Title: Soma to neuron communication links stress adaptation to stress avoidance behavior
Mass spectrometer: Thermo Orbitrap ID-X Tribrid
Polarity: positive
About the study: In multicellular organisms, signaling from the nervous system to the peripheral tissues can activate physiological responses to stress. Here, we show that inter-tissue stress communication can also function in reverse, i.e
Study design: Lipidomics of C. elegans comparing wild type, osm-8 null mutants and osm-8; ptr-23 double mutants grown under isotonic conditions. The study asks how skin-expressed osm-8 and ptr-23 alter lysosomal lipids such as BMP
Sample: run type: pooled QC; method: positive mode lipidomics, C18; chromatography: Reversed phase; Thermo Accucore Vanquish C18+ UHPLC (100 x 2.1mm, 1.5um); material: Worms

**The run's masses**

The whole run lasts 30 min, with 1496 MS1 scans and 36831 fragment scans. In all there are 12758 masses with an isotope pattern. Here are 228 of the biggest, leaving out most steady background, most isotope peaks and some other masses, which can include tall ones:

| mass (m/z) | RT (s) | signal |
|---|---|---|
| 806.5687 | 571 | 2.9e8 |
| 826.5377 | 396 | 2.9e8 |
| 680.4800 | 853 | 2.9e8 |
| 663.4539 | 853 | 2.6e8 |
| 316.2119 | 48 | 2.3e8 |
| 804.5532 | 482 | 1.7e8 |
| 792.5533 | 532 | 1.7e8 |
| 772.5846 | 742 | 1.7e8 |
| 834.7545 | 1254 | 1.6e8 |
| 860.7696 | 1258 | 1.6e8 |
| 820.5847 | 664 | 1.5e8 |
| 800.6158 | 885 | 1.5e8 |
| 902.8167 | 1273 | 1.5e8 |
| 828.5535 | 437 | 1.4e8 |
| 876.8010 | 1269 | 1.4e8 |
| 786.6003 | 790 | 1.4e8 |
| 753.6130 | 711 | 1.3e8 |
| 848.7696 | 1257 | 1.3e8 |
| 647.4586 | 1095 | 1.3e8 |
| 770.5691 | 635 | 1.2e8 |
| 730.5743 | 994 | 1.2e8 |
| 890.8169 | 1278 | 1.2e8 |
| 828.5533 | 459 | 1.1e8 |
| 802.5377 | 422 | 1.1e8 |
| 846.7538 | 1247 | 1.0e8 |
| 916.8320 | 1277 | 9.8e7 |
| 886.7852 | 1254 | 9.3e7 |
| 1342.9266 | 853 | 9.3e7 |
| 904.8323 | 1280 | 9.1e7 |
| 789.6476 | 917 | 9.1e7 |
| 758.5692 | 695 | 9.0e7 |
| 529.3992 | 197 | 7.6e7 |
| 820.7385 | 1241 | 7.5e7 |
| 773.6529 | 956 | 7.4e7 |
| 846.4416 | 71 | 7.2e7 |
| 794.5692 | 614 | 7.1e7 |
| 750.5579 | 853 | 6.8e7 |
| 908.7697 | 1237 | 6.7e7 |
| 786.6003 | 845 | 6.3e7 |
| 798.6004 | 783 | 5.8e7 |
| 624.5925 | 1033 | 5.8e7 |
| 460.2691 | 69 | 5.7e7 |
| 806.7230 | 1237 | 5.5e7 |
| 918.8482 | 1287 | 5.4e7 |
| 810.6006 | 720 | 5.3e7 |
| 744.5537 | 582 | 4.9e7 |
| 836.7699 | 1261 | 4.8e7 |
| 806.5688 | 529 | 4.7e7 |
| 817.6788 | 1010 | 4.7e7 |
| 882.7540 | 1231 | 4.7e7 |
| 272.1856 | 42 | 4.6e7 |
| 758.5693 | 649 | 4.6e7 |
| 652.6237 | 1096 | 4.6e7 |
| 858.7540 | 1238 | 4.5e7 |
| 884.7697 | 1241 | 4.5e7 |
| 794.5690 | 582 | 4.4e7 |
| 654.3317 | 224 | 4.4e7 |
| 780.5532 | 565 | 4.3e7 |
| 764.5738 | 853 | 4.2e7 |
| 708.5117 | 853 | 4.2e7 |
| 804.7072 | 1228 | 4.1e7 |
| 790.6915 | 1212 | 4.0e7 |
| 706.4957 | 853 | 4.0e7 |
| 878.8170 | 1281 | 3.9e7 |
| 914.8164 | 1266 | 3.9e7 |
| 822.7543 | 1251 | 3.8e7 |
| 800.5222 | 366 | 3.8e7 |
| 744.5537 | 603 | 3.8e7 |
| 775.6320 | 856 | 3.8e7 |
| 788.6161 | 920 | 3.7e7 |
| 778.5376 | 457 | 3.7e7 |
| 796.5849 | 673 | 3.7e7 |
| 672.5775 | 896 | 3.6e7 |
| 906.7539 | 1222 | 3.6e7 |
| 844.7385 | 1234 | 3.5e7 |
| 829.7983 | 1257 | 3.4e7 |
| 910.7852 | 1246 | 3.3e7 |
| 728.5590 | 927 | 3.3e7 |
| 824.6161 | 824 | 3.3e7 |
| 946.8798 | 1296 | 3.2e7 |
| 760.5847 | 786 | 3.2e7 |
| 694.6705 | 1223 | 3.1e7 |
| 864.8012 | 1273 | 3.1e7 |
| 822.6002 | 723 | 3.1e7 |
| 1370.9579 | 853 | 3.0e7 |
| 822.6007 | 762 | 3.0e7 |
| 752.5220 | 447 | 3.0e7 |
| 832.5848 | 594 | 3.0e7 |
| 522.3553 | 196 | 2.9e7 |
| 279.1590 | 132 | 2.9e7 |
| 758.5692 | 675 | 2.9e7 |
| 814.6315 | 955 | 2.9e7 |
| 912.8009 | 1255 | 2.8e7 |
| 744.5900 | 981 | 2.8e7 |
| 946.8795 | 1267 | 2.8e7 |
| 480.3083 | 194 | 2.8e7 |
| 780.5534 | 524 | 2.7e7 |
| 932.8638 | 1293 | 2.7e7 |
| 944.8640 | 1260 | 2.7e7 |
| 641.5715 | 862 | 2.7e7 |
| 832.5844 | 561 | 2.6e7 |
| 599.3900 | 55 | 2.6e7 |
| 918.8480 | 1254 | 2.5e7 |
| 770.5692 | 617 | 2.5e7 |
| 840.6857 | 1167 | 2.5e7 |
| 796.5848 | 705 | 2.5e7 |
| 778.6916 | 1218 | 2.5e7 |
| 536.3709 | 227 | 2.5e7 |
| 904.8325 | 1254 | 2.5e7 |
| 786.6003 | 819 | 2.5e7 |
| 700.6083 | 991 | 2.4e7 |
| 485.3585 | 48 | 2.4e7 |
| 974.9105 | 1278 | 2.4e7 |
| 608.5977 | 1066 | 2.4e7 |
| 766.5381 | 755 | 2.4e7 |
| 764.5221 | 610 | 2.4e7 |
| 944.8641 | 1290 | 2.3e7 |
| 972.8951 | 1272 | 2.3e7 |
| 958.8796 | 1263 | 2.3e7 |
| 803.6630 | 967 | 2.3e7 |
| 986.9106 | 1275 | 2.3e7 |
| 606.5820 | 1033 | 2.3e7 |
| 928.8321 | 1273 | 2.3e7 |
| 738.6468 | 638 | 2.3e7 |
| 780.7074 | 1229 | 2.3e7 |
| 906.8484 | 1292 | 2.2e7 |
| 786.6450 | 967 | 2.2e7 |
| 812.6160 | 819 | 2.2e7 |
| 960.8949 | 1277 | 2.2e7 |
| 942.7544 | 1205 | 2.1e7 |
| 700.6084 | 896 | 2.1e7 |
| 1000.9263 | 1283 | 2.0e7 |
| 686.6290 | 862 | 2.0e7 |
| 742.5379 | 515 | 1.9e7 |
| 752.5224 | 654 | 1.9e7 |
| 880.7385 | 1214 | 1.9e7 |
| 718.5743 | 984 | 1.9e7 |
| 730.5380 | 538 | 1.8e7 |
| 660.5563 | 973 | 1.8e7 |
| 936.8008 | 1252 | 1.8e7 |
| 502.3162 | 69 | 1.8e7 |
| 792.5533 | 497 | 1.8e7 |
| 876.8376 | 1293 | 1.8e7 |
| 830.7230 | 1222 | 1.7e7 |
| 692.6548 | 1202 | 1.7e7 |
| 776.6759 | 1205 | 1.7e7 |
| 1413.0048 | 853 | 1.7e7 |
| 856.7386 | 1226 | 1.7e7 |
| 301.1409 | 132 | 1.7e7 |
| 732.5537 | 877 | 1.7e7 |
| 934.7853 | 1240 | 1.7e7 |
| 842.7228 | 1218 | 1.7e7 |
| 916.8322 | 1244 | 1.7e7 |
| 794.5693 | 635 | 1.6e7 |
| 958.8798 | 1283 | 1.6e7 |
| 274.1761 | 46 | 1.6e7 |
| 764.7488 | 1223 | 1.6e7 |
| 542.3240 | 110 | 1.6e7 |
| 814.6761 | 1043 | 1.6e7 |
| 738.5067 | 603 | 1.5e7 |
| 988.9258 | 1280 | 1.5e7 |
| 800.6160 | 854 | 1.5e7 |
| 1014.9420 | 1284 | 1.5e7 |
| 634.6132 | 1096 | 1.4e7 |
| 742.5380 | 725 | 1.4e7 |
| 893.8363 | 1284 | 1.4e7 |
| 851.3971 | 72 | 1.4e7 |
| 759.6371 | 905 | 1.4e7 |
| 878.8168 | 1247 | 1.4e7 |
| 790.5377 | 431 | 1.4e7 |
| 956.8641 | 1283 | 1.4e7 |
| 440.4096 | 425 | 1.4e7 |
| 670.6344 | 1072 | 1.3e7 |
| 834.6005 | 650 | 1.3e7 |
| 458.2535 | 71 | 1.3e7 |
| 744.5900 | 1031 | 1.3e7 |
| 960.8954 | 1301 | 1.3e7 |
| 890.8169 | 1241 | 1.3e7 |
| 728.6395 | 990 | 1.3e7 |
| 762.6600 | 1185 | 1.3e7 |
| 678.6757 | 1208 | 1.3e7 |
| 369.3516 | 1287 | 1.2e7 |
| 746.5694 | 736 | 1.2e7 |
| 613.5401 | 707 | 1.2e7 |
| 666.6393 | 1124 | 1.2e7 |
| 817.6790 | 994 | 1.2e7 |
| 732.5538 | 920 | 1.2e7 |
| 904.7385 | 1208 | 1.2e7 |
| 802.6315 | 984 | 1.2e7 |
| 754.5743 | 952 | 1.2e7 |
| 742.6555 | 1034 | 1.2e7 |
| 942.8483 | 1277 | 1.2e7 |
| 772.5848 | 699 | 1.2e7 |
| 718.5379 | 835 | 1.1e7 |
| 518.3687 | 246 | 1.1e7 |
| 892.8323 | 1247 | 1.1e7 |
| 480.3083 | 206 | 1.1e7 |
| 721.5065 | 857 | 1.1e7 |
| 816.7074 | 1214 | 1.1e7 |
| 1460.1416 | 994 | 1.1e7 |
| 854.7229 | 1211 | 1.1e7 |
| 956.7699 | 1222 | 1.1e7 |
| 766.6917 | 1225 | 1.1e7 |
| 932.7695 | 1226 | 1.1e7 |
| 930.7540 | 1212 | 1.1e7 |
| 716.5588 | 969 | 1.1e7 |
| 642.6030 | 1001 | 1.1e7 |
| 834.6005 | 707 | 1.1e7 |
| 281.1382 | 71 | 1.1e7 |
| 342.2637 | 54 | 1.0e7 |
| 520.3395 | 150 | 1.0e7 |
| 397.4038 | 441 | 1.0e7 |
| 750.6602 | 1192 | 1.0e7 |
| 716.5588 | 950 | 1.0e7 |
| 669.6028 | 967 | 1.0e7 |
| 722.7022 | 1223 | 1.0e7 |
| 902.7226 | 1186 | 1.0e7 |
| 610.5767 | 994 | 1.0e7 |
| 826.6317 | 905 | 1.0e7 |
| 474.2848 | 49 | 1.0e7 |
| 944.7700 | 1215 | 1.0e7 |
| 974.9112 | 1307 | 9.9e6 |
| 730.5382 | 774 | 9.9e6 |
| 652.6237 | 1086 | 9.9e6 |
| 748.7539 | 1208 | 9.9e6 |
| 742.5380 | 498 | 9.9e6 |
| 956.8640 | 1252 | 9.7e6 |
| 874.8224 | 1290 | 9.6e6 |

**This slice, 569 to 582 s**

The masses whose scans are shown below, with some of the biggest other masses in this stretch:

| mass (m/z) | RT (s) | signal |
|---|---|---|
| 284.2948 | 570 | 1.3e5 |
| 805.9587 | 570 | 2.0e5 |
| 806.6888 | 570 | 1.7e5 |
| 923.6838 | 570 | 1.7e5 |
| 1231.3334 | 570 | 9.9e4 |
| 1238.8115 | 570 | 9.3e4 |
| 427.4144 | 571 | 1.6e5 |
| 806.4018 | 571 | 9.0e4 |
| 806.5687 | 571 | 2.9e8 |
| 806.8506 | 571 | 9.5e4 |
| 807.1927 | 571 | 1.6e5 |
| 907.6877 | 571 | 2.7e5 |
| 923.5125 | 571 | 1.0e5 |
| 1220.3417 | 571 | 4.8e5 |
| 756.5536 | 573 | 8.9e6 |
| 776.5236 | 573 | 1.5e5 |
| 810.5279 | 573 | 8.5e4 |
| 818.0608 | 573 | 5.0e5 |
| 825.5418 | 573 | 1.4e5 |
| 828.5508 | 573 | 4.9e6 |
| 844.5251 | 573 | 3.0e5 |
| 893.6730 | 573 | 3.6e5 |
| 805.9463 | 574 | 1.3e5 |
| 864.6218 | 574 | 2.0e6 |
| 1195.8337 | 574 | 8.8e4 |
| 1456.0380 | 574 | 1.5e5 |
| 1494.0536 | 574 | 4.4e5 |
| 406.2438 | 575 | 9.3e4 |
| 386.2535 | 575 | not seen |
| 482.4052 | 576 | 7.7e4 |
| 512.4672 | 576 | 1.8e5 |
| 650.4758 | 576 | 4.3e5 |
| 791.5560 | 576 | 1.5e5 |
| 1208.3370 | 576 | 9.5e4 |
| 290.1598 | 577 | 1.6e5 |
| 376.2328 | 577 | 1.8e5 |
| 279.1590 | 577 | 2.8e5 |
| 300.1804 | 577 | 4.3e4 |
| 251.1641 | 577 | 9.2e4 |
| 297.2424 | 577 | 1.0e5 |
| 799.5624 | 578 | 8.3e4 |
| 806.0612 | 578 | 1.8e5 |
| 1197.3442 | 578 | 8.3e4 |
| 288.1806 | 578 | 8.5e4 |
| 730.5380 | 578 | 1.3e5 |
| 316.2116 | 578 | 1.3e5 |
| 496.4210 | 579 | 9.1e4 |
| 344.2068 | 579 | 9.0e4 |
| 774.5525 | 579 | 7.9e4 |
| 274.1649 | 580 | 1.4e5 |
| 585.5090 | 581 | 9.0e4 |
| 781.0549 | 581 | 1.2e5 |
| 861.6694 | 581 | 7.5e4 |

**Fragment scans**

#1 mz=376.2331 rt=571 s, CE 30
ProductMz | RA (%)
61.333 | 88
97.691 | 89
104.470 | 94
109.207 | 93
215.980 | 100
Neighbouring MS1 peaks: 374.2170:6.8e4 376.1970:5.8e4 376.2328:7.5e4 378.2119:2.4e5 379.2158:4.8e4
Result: Ion formula probably C18H34NO7+. A better scan would help confirm this. Some main peaks are unassigned, so the spectrum may be mixed.

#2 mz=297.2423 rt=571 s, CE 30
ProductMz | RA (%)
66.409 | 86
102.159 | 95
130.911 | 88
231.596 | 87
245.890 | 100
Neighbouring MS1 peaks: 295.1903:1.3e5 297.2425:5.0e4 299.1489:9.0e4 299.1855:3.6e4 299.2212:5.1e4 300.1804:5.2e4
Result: Ion formula probably C18H33O3+. A better scan would help confirm this. Some main peaks are unassigned, so the spectrum may be mixed.

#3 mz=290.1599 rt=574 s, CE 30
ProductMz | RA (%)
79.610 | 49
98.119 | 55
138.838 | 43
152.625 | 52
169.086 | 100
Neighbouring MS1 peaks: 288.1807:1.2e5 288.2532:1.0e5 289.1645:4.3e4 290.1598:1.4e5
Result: Composition C13H24NO6+; not identified further. A better scan would help confirm this. Some main peaks are unassigned, so the spectrum may be mixed.

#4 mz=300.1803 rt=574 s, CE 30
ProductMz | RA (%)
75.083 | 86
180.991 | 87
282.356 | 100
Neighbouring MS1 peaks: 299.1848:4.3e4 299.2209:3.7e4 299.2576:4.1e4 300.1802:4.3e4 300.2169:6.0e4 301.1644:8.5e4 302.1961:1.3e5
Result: Ion formula probably C15H26NO5+. Another ion of the same compound would help confirm this. Some main peaks are unassigned, so the spectrum may be mixed. The spectrum may be mixed.

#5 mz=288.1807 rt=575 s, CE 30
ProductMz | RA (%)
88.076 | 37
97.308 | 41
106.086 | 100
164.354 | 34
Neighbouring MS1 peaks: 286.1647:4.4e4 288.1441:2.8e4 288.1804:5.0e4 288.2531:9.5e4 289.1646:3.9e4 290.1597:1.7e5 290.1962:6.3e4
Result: Composition C14H26NO5+; not identified further. The spectrum may be mixed.
Peak assignments:
- 106.086 = C4H12NO2+
- 88.076 = C4H10NO+

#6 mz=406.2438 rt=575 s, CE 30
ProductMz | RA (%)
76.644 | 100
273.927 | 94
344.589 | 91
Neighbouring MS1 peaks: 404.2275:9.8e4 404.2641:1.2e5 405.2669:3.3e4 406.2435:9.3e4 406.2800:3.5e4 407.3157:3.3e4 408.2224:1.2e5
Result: Ion formula probably C19H36NO8+. A better scan would help confirm this. Some main peaks are unassigned, so the spectrum may be mixed.

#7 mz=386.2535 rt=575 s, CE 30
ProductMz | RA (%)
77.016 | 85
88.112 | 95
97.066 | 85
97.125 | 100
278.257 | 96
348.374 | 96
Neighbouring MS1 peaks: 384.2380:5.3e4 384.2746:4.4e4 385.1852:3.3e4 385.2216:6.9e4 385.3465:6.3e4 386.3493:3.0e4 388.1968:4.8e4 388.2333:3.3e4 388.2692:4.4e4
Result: Ion formula probably C20H36NO6+. Another ion of the same compound would help confirm this. Some main peaks are unassigned, so the spectrum may be mixed.

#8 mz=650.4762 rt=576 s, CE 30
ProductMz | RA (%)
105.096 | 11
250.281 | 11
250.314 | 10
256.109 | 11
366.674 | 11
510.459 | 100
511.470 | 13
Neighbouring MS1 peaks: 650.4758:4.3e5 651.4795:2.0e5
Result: Composition C34H69NO8P+; not identified further. A better scan would help confirm this.

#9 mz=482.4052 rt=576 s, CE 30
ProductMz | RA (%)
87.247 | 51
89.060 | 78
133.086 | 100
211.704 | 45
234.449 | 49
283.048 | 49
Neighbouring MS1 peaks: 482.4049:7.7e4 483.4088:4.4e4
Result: Composition C25H56NO7+; not identified further. A better scan would help confirm this. Some main peaks are unassigned, so the spectrum may be mixed.

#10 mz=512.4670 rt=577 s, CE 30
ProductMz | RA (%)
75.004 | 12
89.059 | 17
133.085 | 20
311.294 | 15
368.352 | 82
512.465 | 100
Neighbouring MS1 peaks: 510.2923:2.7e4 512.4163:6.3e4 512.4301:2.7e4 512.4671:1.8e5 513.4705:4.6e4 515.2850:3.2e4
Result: Ion formula probably C31H62NO4+. A better scan would help confirm this.
Peak assignments:
- 512.465 = precursor
- 368.352 = C23H46NO2+
- 311.294 = C20H39O2+

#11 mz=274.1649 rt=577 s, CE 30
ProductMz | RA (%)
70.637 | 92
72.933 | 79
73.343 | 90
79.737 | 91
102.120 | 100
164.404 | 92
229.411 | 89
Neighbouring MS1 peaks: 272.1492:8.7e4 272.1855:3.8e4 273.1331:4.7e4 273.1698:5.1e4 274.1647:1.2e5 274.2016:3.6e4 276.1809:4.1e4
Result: Composition C13H24NO5+; not identified further. A better scan would help confirm this. Some main peaks are unassigned, so the spectrum may be mixed.

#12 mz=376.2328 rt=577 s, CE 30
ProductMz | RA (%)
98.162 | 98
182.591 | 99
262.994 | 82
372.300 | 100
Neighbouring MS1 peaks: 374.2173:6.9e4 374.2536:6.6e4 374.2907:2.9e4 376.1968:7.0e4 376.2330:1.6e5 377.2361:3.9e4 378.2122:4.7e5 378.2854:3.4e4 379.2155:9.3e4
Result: Ion formula probably C18H34NO7+. A better scan would help confirm this. Some main peaks are unassigned, so the spectrum may be mixed.

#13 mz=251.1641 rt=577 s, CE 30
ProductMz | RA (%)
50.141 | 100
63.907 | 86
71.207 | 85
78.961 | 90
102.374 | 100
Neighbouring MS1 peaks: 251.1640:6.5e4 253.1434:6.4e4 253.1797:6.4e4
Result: Ion formula probably C15H23O3+. A better scan would help confirm this. Some main peaks are unassigned, so the spectrum may be mixed.

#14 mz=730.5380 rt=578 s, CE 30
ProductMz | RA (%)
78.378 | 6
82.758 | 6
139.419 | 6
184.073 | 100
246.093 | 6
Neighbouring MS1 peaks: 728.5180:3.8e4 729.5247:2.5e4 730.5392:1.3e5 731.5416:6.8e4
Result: C40H77NO8P+; most likely C40H76NO8P as [M+H]+. No structure assigned. Likely class: Glycerophospholipids. A better scan would help confirm this.
Peak assignments:
- 184.073 = C5H15NO4P+

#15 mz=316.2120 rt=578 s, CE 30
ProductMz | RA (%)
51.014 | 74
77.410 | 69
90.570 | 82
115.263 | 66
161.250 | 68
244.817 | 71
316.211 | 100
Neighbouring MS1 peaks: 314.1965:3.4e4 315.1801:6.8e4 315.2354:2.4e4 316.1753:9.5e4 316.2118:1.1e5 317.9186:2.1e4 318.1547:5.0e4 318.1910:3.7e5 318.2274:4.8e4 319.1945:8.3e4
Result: Composition C16H30NO5+; not identified further. A better scan would help confirm this. Some main peaks are unassigned, so the spectrum may be mixed.

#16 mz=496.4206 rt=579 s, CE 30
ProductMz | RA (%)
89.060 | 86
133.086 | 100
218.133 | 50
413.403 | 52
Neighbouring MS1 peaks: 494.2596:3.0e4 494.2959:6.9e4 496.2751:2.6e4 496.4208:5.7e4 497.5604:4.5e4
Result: C26H58NO7+; most likely C26H54O7 as [M+NH4]+. No structure assigned. A better scan would help confirm this.
Candidates for C26H54O7 [M+NH4]+, with the chance of each:
- 3,6,9,12,15,18-Hexaoxadotriacontan-1-ol, CCCCCCCCCCCCCCOCCOCCOCCOCCOCCOCCO, p=28%
- CCCCCCCCCCCCC(C)OCCOCCOCCOCCOCCOCCO (in silico), p=5%
- something else, p=67%

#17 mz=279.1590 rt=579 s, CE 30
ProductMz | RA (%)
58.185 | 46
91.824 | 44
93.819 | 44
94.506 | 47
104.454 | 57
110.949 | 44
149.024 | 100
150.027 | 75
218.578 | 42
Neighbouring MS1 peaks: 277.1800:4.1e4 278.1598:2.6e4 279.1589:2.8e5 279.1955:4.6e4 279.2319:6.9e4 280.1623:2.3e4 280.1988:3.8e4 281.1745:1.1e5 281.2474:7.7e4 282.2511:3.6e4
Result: Ion formula probably C16H23O4+. Some main peaks are unassigned, so the spectrum may be mixed.

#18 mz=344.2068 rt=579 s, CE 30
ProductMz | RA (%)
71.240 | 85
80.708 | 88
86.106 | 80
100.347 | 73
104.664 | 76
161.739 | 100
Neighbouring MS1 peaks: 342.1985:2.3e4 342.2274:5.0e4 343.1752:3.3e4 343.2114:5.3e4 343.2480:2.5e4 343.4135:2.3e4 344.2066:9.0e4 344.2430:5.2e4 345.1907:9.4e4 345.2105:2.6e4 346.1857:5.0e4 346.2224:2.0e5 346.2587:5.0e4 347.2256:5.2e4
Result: Ion formula probably C17H30NO6+. Another ion of the same compound would help confirm this. Some main peaks are unassigned, so the spectrum may be mixed.

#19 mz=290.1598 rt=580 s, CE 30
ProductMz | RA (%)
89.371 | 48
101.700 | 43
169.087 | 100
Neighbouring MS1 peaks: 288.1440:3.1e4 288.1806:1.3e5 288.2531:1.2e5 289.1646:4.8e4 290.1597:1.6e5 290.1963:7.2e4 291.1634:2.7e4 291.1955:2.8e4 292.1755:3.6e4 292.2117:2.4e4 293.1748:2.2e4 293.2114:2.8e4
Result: Composition C13H24NO6+; not identified further. A better scan would help confirm this.
Candidates for C13H23NO6 [M+H]+, with the chance of each:
- diethyl 2-[(2S)-4-methyl-1-nitropentan-2-yl]propanedioate, CCOC(=O)C(C(=O)OCC)C(CC(C)C)C[N+](=O)[O-], p=21%
- something else, p=79%
Peak assignments:
- 169.087 = C9H13O3+

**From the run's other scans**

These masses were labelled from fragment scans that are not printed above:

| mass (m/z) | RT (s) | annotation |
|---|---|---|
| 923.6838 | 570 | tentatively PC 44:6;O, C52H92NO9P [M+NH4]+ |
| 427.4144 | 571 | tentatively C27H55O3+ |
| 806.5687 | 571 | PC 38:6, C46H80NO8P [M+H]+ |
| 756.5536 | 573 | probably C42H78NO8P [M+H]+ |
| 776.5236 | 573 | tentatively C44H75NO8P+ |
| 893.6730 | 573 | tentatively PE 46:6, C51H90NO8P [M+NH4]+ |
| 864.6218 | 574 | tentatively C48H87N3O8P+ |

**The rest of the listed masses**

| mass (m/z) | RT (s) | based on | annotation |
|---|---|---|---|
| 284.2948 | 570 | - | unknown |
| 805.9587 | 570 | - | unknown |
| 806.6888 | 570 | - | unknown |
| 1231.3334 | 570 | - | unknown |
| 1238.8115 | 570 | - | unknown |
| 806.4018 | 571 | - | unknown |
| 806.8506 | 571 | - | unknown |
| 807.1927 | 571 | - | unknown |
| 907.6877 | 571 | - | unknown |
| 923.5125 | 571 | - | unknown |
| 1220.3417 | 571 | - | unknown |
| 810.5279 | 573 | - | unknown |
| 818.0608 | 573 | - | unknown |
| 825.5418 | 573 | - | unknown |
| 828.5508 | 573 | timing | probably [M+Na]+ of the molecule that gives 806.5687 (PC 38:6) |
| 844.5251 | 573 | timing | probably [M+K]+ of the molecule that gives 806.5687 (PC 38:6) |
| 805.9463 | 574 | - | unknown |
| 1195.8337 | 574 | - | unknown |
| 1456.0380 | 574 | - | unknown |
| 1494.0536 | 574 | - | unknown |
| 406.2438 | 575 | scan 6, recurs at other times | tentatively C19H36NO8+ (the spectrum may be mixed) (perhaps background, or a peak's tail) |
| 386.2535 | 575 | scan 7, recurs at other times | tentatively C20H36NO6+ (the spectrum may be mixed) (not in the survey scan, so doubtful) (perhaps background, or a peak's tail) |
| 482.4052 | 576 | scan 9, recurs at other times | probably C25H56NO7+ (the spectrum may be mixed) (perhaps background, or a peak's tail) |
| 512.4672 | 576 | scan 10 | tentatively C31H62NO4+ |
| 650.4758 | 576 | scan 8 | probably C34H69NO8P+ |
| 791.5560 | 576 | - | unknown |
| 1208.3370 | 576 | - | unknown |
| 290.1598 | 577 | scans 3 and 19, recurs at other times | probably C13H24NO6+ (the spectrum may be mixed) (perhaps background, or a peak's tail) |
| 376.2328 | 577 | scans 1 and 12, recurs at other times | tentatively C18H34NO7+ (the spectrum may be mixed) (perhaps background, or a peak's tail) |
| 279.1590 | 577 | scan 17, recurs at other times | tentatively C16H23O4+ (the spectrum may be mixed) (perhaps background, or a peak's tail) |
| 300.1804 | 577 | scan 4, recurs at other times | tentatively C15H26NO5+ (the spectrum may be mixed) (perhaps background, or a peak's tail) |
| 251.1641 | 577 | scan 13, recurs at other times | tentatively C15H23O3+ (the spectrum may be mixed) (perhaps background, or a peak's tail) |
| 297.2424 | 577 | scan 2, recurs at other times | tentatively C18H33O3+ (the spectrum may be mixed) (perhaps background, or a peak's tail) |
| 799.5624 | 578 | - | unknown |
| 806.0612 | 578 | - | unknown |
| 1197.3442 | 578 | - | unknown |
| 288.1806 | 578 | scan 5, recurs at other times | C14H26NO5+ (the spectrum may be mixed) (perhaps background, or a peak's tail) |
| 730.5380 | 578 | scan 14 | probably C40H76NO8P [M+H]+ |
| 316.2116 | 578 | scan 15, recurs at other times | probably C16H30NO5+ (the spectrum may be mixed) (perhaps background, or a peak's tail) |
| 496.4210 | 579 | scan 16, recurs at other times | probably C26H54O7 [M+NH4]+ (perhaps background, or a peak's tail) |
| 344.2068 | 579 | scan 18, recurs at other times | tentatively C17H30NO6+ (the spectrum may be mixed) (perhaps background, or a peak's tail) |
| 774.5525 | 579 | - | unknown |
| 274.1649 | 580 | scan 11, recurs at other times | probably C13H24NO5+ (the spectrum may be mixed) (perhaps background, or a peak's tail) |
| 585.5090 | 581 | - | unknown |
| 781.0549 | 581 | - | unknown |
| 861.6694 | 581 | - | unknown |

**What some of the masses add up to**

- At 571 s, 3 masses probably come from one molecule, PC 38:6 (C46H80NO8P): 806.5687 [M+H]+, 828.5508 [M+Na]+ and 844.5251 [M+K]+.